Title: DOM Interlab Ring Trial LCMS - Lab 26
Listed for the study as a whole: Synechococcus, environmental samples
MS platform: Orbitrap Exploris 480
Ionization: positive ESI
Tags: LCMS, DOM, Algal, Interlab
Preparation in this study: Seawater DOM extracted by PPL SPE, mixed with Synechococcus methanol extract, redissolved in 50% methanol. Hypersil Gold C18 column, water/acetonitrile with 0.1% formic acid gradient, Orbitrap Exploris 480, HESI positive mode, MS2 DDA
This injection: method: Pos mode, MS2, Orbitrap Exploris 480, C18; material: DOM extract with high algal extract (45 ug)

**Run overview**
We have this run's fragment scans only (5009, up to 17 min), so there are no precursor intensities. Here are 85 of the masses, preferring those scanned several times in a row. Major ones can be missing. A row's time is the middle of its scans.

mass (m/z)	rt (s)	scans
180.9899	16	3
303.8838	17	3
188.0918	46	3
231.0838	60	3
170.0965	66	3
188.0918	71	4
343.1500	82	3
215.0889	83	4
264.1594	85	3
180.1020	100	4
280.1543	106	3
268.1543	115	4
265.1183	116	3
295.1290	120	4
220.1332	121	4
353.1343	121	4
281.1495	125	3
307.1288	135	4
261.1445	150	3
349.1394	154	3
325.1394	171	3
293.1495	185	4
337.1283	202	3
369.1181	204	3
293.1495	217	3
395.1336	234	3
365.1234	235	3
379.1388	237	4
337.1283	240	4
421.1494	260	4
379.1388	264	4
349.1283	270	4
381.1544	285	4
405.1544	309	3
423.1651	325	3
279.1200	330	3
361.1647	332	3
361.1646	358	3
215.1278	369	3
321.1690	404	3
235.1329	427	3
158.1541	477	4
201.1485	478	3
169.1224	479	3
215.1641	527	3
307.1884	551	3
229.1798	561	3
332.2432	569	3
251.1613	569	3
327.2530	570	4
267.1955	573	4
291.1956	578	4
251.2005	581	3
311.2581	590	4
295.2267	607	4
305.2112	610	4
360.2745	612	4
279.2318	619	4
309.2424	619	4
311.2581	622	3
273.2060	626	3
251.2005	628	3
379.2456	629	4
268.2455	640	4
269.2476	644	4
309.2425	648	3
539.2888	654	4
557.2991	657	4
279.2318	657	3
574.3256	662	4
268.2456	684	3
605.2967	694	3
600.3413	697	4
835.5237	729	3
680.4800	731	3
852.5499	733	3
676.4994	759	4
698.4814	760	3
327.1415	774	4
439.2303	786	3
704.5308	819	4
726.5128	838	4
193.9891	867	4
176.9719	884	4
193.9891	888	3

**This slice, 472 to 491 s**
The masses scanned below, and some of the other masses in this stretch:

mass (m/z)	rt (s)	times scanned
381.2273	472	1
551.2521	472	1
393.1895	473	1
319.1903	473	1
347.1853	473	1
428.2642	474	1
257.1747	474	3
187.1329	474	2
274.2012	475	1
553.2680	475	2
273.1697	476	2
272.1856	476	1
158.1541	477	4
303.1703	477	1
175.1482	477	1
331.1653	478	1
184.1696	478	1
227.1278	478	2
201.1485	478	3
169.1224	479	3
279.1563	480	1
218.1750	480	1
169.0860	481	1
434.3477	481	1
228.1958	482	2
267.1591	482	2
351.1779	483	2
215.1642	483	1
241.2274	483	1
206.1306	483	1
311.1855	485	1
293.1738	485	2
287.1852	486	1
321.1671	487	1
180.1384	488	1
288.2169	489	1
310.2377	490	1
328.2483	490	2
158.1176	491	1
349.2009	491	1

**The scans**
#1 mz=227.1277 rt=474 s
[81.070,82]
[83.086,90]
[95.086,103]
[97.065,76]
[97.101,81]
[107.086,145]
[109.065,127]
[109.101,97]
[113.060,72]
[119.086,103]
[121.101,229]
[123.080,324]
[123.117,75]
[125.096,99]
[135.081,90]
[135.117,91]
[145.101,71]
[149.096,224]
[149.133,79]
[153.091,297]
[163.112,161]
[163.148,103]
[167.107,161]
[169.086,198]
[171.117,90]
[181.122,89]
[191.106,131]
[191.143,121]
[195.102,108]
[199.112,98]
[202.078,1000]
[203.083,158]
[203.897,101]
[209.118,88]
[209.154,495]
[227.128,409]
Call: Likely formula C12H18O4 ([M+H]+, ion C12H19O4+). Estimated probability 0.92.
Assigned peaks:
- 227.128 C12H19O4+ (precursor)
- 209.118 C12H17O3+
- 195.102 C11H15O3+
- 191.106 C12H15O2+
- 181.122 C11H17O2+
- 169.086 C9H13O3+
- 167.107 C10H15O2+
- 163.112 C11H15O+
- 153.091 C9H13O2+
- 149.133 C11H17+
- 149.096 C10H13O+
- 145.101 C11H13+
- 135.117 C10H15+
- 135.081 C9H11O+
- 125.096 C8H13O+
- 123.117 C9H15+
- 119.086 C9H11+
- 113.060 C6H9O2+
- 109.101 C8H13+
- 109.065 C7H9O+
- 107.086 C8H11+
- 97.101 C7H13+
- 97.065 C6H9O+
- 95.086 C7H11+
- 83.086 C6H11+
- 81.070 C6H9+

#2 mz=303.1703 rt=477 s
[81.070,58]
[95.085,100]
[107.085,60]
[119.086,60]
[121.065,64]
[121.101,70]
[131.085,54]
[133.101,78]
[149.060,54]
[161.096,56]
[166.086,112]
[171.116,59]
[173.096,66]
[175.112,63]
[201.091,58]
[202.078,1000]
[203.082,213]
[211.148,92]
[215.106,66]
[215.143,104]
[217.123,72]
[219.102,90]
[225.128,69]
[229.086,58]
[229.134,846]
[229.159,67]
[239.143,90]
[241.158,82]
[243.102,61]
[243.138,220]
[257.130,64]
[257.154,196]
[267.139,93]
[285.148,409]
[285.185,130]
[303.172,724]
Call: Low-mass fragments fit 171.116 C13H15+, 166.086 C9H12NO2+, 133.101 C10H13+, 131.085 C10H11+, 121.065 C8H9O+, 119.086 C9H11+, 107.085 C8H11+, 95.085 C7H11+, 81.070 C6H9+.

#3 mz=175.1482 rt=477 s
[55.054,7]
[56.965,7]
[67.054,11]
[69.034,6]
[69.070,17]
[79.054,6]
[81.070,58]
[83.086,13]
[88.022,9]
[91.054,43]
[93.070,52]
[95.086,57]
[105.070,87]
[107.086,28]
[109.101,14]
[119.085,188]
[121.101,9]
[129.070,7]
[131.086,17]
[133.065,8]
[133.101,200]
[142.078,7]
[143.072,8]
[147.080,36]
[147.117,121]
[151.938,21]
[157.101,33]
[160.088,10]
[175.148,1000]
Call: Composition C13H19+; not identified further. Estimated probability 1.00.
Assigned peaks:
- 175.148 C13H19+ (precursor)
- 147.117 C11H15+
- 133.101 C10H13+
- 131.086 C10H11+
- 119.085 C9H11+
- 109.101 C8H13+
- 107.086 C8H11+
- 105.070 C8H9+
- 95.086 C7H11+
- 93.070 C7H9+
- 91.054 C7H7+
- 83.086 C6H11+
- 81.070 C6H9+
- 69.070 C5H9+
- 67.054 C5H7+
Chance of each structure for C13H20O [M+H-H2O]+:
- 2,5,5-trimethyl-1,3,6,7-tetrahydronaphthalen-2-ol, CC1(O)CC=C2C(=CCCC2(C)C)C1 (0.12)
- CC1=CC2=CC(O)CC(C)(C)C2CC1 (in silico) (0.03)
- not listed (0.85)

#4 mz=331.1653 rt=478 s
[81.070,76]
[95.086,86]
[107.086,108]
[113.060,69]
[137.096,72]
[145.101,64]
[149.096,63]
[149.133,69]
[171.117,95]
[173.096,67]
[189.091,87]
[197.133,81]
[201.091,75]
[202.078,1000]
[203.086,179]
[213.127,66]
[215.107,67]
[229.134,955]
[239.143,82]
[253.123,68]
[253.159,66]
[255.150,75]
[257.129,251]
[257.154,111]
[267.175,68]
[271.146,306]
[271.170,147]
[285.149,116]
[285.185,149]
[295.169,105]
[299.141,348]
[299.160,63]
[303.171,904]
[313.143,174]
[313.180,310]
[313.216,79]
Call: Best ion formula, uncertain: C18H23N2O4+. Estimated probability 0.75.
Assigned peaks:
- 303.171 C17H23N2O3+
- 257.154 C17H21O2+
- 257.129 C15H17N2O2+
- 253.123 C17H17O2+
- 239.143 C17H19O+
- 229.134 C14H17N2O+
- 215.107 C14H15O2+
- 213.127 C15H17O+
- 201.091 C13H13O2+
- 197.133 C15H17+
- 189.091 C12H13O2+
- 173.096 C12H13O+
- 171.117 C13H15+
- 149.133 C11H17+
- 149.096 C10H13O+
- 145.101 C11H13+
- 137.096 C9H13O+
- 113.060 C6H9O2+
- 107.086 C8H11+
- 95.086 C7H11+
- 81.070 C6H9+

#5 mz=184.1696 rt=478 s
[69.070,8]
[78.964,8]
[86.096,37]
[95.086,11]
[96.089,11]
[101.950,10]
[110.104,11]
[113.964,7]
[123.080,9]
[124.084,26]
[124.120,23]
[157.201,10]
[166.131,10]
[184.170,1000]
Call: Likely formula C11H21NO ([M+H]+, ion C11H22NO+).

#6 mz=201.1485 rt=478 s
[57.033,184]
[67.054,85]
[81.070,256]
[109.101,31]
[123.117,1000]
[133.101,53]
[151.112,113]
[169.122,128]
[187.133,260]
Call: Likely formula C11H20O3 ([M+H]+, ion C11H21O3+). Estimated probability 0.94.
Assigned peaks:
- 187.133 C10H19O3+
- 169.122 C10H17O2+
- 151.112 C10H15O+
- 133.101 C10H13+
- 123.117 C9H15+
- 81.070 C6H9+
- 67.054 C5H7+
- 57.033 C3H5O+

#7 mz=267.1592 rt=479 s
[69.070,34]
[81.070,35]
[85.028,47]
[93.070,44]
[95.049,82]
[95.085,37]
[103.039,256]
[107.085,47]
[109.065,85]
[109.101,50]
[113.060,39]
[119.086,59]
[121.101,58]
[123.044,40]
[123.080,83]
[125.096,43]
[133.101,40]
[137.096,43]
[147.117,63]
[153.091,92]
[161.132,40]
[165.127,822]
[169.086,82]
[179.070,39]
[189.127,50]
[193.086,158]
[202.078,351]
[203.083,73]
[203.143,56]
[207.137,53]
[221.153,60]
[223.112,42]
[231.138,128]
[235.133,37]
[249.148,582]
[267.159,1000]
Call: Composition C15H23O4+; not identified further. Estimated probability 1.00.
Assigned peaks:
- 267.159 C15H23O4+ (precursor)
- 249.148 C15H21O3+
- 235.133 C14H19O3+
- 231.138 C15H19O2+
- 221.153 C14H21O2+
- 207.137 C13H19O2+
- 203.143 C14H19O+
- 193.086 C11H13O3+
- 189.127 C13H17O+
- 179.070 C10H11O3+
- 169.086 C9H13O3+
- 165.127 C11H17O+
- 161.132 C12H17+
- 153.091 C9H13O2+
- 147.117 C11H15+
- 137.096 C9H13O+
- 133.101 C10H13+
- 125.096 C8H13O+
- 123.044 C7H7O2+
- 119.086 C9H11+
- 113.060 C6H9O2+
- 109.101 C8H13+
- 109.065 C7H9O+
- 107.085 C8H11+
- 103.039 C4H7O3+
- 95.085 C7H11+
- 95.049 C6H7O+
- 93.070 C7H9+
- 85.028 C4H5O2+
- 81.070 C6H9+
- 69.070 C5H9+

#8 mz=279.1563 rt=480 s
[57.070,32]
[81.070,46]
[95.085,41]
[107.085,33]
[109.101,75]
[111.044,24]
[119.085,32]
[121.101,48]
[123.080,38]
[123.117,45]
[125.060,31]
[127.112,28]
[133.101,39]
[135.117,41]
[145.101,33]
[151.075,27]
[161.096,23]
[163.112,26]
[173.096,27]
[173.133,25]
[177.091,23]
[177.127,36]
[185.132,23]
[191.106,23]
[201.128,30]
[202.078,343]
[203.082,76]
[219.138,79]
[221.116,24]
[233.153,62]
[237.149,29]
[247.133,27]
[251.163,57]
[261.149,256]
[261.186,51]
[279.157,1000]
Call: Best ion formula, uncertain: C14H24NaO4+. Another ion of the same compound would help confirm this.

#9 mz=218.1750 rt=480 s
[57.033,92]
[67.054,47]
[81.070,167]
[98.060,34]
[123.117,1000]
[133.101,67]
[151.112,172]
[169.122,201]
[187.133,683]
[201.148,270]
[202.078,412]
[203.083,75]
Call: Appears at about the same time as scan 6, and the two masses fit one molecule, C11H20O3, as [M+H]+ there and [M+NH4]+ here. The ion is then C11H24NO3+.
Assigned peaks:
- 201.148 C11H21O3+
- 187.133 C10H19O3+
- 169.122 C10H17O2+
- 151.112 C10H15O+
- 133.101 C10H13+
- 123.117 C9H15+
- 81.070 C6H9+
- 67.054 C5H7+
- 57.033 C3H5O+

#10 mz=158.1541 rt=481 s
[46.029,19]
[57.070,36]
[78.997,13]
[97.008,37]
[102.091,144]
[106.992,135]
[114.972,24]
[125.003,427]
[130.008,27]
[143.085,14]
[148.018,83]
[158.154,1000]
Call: Likely formula C9H19NO ([M+H]+, ion C9H20NO+).

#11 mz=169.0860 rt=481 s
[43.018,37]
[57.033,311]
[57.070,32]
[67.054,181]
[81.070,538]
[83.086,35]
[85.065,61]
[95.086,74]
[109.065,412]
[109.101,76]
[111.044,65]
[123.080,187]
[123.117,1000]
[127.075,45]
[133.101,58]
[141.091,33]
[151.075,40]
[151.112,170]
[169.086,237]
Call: Likely formula C9H12O3 ([M+H]+, ion C9H13O3+). Estimated probability 0.74.
Assigned peaks:
- 169.086 C9H13O3+ (precursor)
- 151.075 C9H11O2+
- 127.075 C7H11O2+
- 111.044 C6H7O2+
- 109.065 C7H9O+
- 95.086 C7H11+
- 85.065 C5H9O+
- 81.070 C6H9+
- 67.054 C5H7+
- 57.033 C3H5O+

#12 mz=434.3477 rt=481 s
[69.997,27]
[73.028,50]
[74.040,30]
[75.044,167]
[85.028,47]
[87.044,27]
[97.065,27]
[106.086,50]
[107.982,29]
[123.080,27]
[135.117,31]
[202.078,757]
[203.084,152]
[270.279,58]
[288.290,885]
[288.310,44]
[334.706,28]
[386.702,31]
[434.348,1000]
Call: Neutral losses: C6H10O4 to 288.290. Low-mass fragments fit 106.086 C4H12NO2+, 85.028 C4H5O2+, 75.044 C3H7O2+, 73.028 C3H5O2+.

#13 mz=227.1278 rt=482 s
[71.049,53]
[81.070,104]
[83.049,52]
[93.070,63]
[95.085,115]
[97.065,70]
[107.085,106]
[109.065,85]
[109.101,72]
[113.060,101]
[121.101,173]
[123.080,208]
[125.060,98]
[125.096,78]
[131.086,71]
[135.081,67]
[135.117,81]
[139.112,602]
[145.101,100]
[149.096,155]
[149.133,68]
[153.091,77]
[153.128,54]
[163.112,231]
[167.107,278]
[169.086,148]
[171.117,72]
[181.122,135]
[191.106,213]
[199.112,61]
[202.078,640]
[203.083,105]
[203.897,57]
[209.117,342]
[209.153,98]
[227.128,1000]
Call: Composition C12H19O4+; not identified further. Estimated probability 1.00.
Assigned peaks:
- 227.128 C12H19O4+ (precursor)
- 209.117 C12H17O3+
- 191.106 C12H15O2+
- 181.122 C11H17O2+
- 169.086 C9H13O3+
- 167.107 C10H15O2+
- 163.112 C11H15O+
- 153.128 C10H17O+
- 153.091 C9H13O2+
- 149.133 C11H17+
- 149.096 C10H13O+
- 145.101 C11H13+
- 139.112 C9H15O+
- 135.117 C10H15+
- 135.081 C9H11O+
- 131.086 C10H11+
- 125.096 C8H13O+
- 125.060 C7H9O2+
- 113.060 C6H9O2+
- 109.101 C8H13+
- 109.065 C7H9O+
- 107.085 C8H11+
- 97.065 C6H9O+
- 95.085 C7H11+
- 93.070 C7H9+
- 83.049 C5H7O+
- 81.070 C6H9+
- 71.049 C4H7O+

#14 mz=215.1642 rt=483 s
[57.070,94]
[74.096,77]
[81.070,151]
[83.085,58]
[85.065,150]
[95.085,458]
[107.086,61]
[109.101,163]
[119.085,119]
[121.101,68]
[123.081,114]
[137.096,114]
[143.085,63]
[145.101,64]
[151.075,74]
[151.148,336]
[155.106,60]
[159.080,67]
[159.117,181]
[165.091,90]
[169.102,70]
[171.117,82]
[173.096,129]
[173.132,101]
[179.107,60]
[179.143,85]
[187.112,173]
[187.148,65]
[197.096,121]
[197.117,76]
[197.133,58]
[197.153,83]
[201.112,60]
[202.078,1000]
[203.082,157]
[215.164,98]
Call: Likely formula C12H22O3 ([M+H]+, ion C12H23O3+).

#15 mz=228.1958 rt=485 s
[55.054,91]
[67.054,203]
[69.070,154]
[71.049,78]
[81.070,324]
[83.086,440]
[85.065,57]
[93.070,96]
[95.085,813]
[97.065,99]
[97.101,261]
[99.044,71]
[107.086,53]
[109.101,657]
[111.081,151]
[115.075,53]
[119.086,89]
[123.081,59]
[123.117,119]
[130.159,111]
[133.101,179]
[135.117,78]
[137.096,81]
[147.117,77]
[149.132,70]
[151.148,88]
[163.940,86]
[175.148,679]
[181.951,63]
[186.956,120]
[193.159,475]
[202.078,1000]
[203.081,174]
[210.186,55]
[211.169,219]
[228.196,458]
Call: Likely formula C13H25NO2 ([M+H]+, ion C13H26NO2+). Estimated probability 0.88.
Assigned peaks:
- 228.196 C13H26NO2+ (precursor)
- 211.169 C13H23O2+
- 210.186 C13H24NO+
- 193.159 C13H21O+
- 175.148 C13H19+
- 151.148 C11H19+
- 149.132 C11H17+
- 147.117 C11H15+
- 135.117 C10H15+
- 133.101 C10H13+
- 130.159 C8H20N+
- 123.117 C9H15+
- 119.086 C9H11+
- 115.075 C6H11O2+
- 111.081 C7H11O+
- 109.101 C8H13+
- 107.086 C8H11+
- 99.044 C5H7O2+
- 97.101 C7H13+
- 97.065 C6H9O+
- 95.085 C7H11+
- 93.070 C7H9+
- 85.065 C5H9O+
- 83.086 C6H11+
- 81.070 C6H9+
- 71.049 C4H7O+
- 69.070 C5H9+
- 67.054 C5H7+
- 55.054 C4H7+

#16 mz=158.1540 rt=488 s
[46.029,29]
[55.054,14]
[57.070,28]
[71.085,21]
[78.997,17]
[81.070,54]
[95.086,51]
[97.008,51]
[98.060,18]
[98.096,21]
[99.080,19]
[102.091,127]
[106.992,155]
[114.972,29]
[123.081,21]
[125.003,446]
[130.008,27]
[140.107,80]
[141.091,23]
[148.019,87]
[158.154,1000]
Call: Likely formula C9H19NO ([M+H]+, ion C9H20NO+).

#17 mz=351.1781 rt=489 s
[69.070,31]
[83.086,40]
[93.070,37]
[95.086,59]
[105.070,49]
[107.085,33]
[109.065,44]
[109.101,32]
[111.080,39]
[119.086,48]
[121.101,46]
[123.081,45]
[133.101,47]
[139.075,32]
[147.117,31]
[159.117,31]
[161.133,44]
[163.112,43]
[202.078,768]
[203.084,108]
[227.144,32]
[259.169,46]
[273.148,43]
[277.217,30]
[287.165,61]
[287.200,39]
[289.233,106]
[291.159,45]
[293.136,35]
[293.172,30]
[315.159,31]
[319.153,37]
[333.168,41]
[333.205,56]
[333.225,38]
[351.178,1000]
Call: Best ion formula, uncertain: C17H28NaO6+. This spectrum alone may not be enough to confirm it.

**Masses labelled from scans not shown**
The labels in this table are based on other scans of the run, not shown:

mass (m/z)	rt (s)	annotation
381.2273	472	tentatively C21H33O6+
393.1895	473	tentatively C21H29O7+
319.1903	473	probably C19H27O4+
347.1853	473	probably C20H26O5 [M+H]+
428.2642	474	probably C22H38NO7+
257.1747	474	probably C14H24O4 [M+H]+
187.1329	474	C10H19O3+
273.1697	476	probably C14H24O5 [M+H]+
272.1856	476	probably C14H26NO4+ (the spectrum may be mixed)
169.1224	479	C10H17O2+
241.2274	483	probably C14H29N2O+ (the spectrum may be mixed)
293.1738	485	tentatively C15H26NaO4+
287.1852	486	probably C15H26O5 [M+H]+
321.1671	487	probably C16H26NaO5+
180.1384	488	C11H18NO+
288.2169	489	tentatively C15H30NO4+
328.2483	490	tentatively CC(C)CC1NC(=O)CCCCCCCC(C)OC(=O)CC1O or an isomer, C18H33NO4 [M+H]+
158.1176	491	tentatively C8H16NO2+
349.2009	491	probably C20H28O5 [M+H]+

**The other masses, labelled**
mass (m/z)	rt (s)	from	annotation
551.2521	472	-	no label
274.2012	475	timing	probably [M+NH4]+ of the molecule that gives 257.1747 (C14H24O4)
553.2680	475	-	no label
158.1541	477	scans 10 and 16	probably C9H19NO [M+H]+
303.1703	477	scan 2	no label
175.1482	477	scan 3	C13H19+
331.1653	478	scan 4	tentatively C18H23N2O4+
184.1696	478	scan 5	probably C11H21NO [M+H]+
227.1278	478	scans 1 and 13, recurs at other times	probably C12H18O4 [M+H]+ (perhaps background, or a peak's tail)
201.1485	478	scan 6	probably C11H20O3 [M+H]+
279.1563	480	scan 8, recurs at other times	tentatively C14H24NaO4+ (perhaps background, or a peak's tail)
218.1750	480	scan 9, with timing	probably [M+NH4]+ of the molecule that gives 201.1485 (C11H20O3)
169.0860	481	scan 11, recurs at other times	probably C9H12O3 [M+H]+ (perhaps background, or a peak's tail)
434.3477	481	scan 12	no label
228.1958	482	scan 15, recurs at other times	probably C13H25NO2 [M+H]+ (perhaps background, or a peak's tail)
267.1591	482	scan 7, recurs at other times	C15H23O4+ (perhaps background, or a peak's tail)
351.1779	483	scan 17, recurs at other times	tentatively C17H28NaO6+ (perhaps background, or a peak's tail)
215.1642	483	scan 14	probably C12H22O3 [M+H]+
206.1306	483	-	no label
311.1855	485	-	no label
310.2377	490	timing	probably [M+H-H2O]+ of the molecule that gives 328.2483 (tentatively CC(C)CC1NC(=O)CCCCCCCC(C)OC(=O)CC1O or an isomer)

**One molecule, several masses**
- At 474 s, 2 masses probably come from one molecule, C14H24O4: 257.1747 [M+H]+ and 274.2012 [M+NH4]+.
- At 478 s, 2 masses probably come from one molecule, C11H20O3: 201.1485 [M+H]+ and 218.1750 [M+NH4]+.
- At 490 s, 2 masses probably come from one molecule, tentatively CC(C)CC1NC(=O)CCCCCCCC(C)OC(=O)CC1O or an isomer (C18H33NO4): 328.2483 [M+H]+ and 310.2377 [M+H-H2O]+.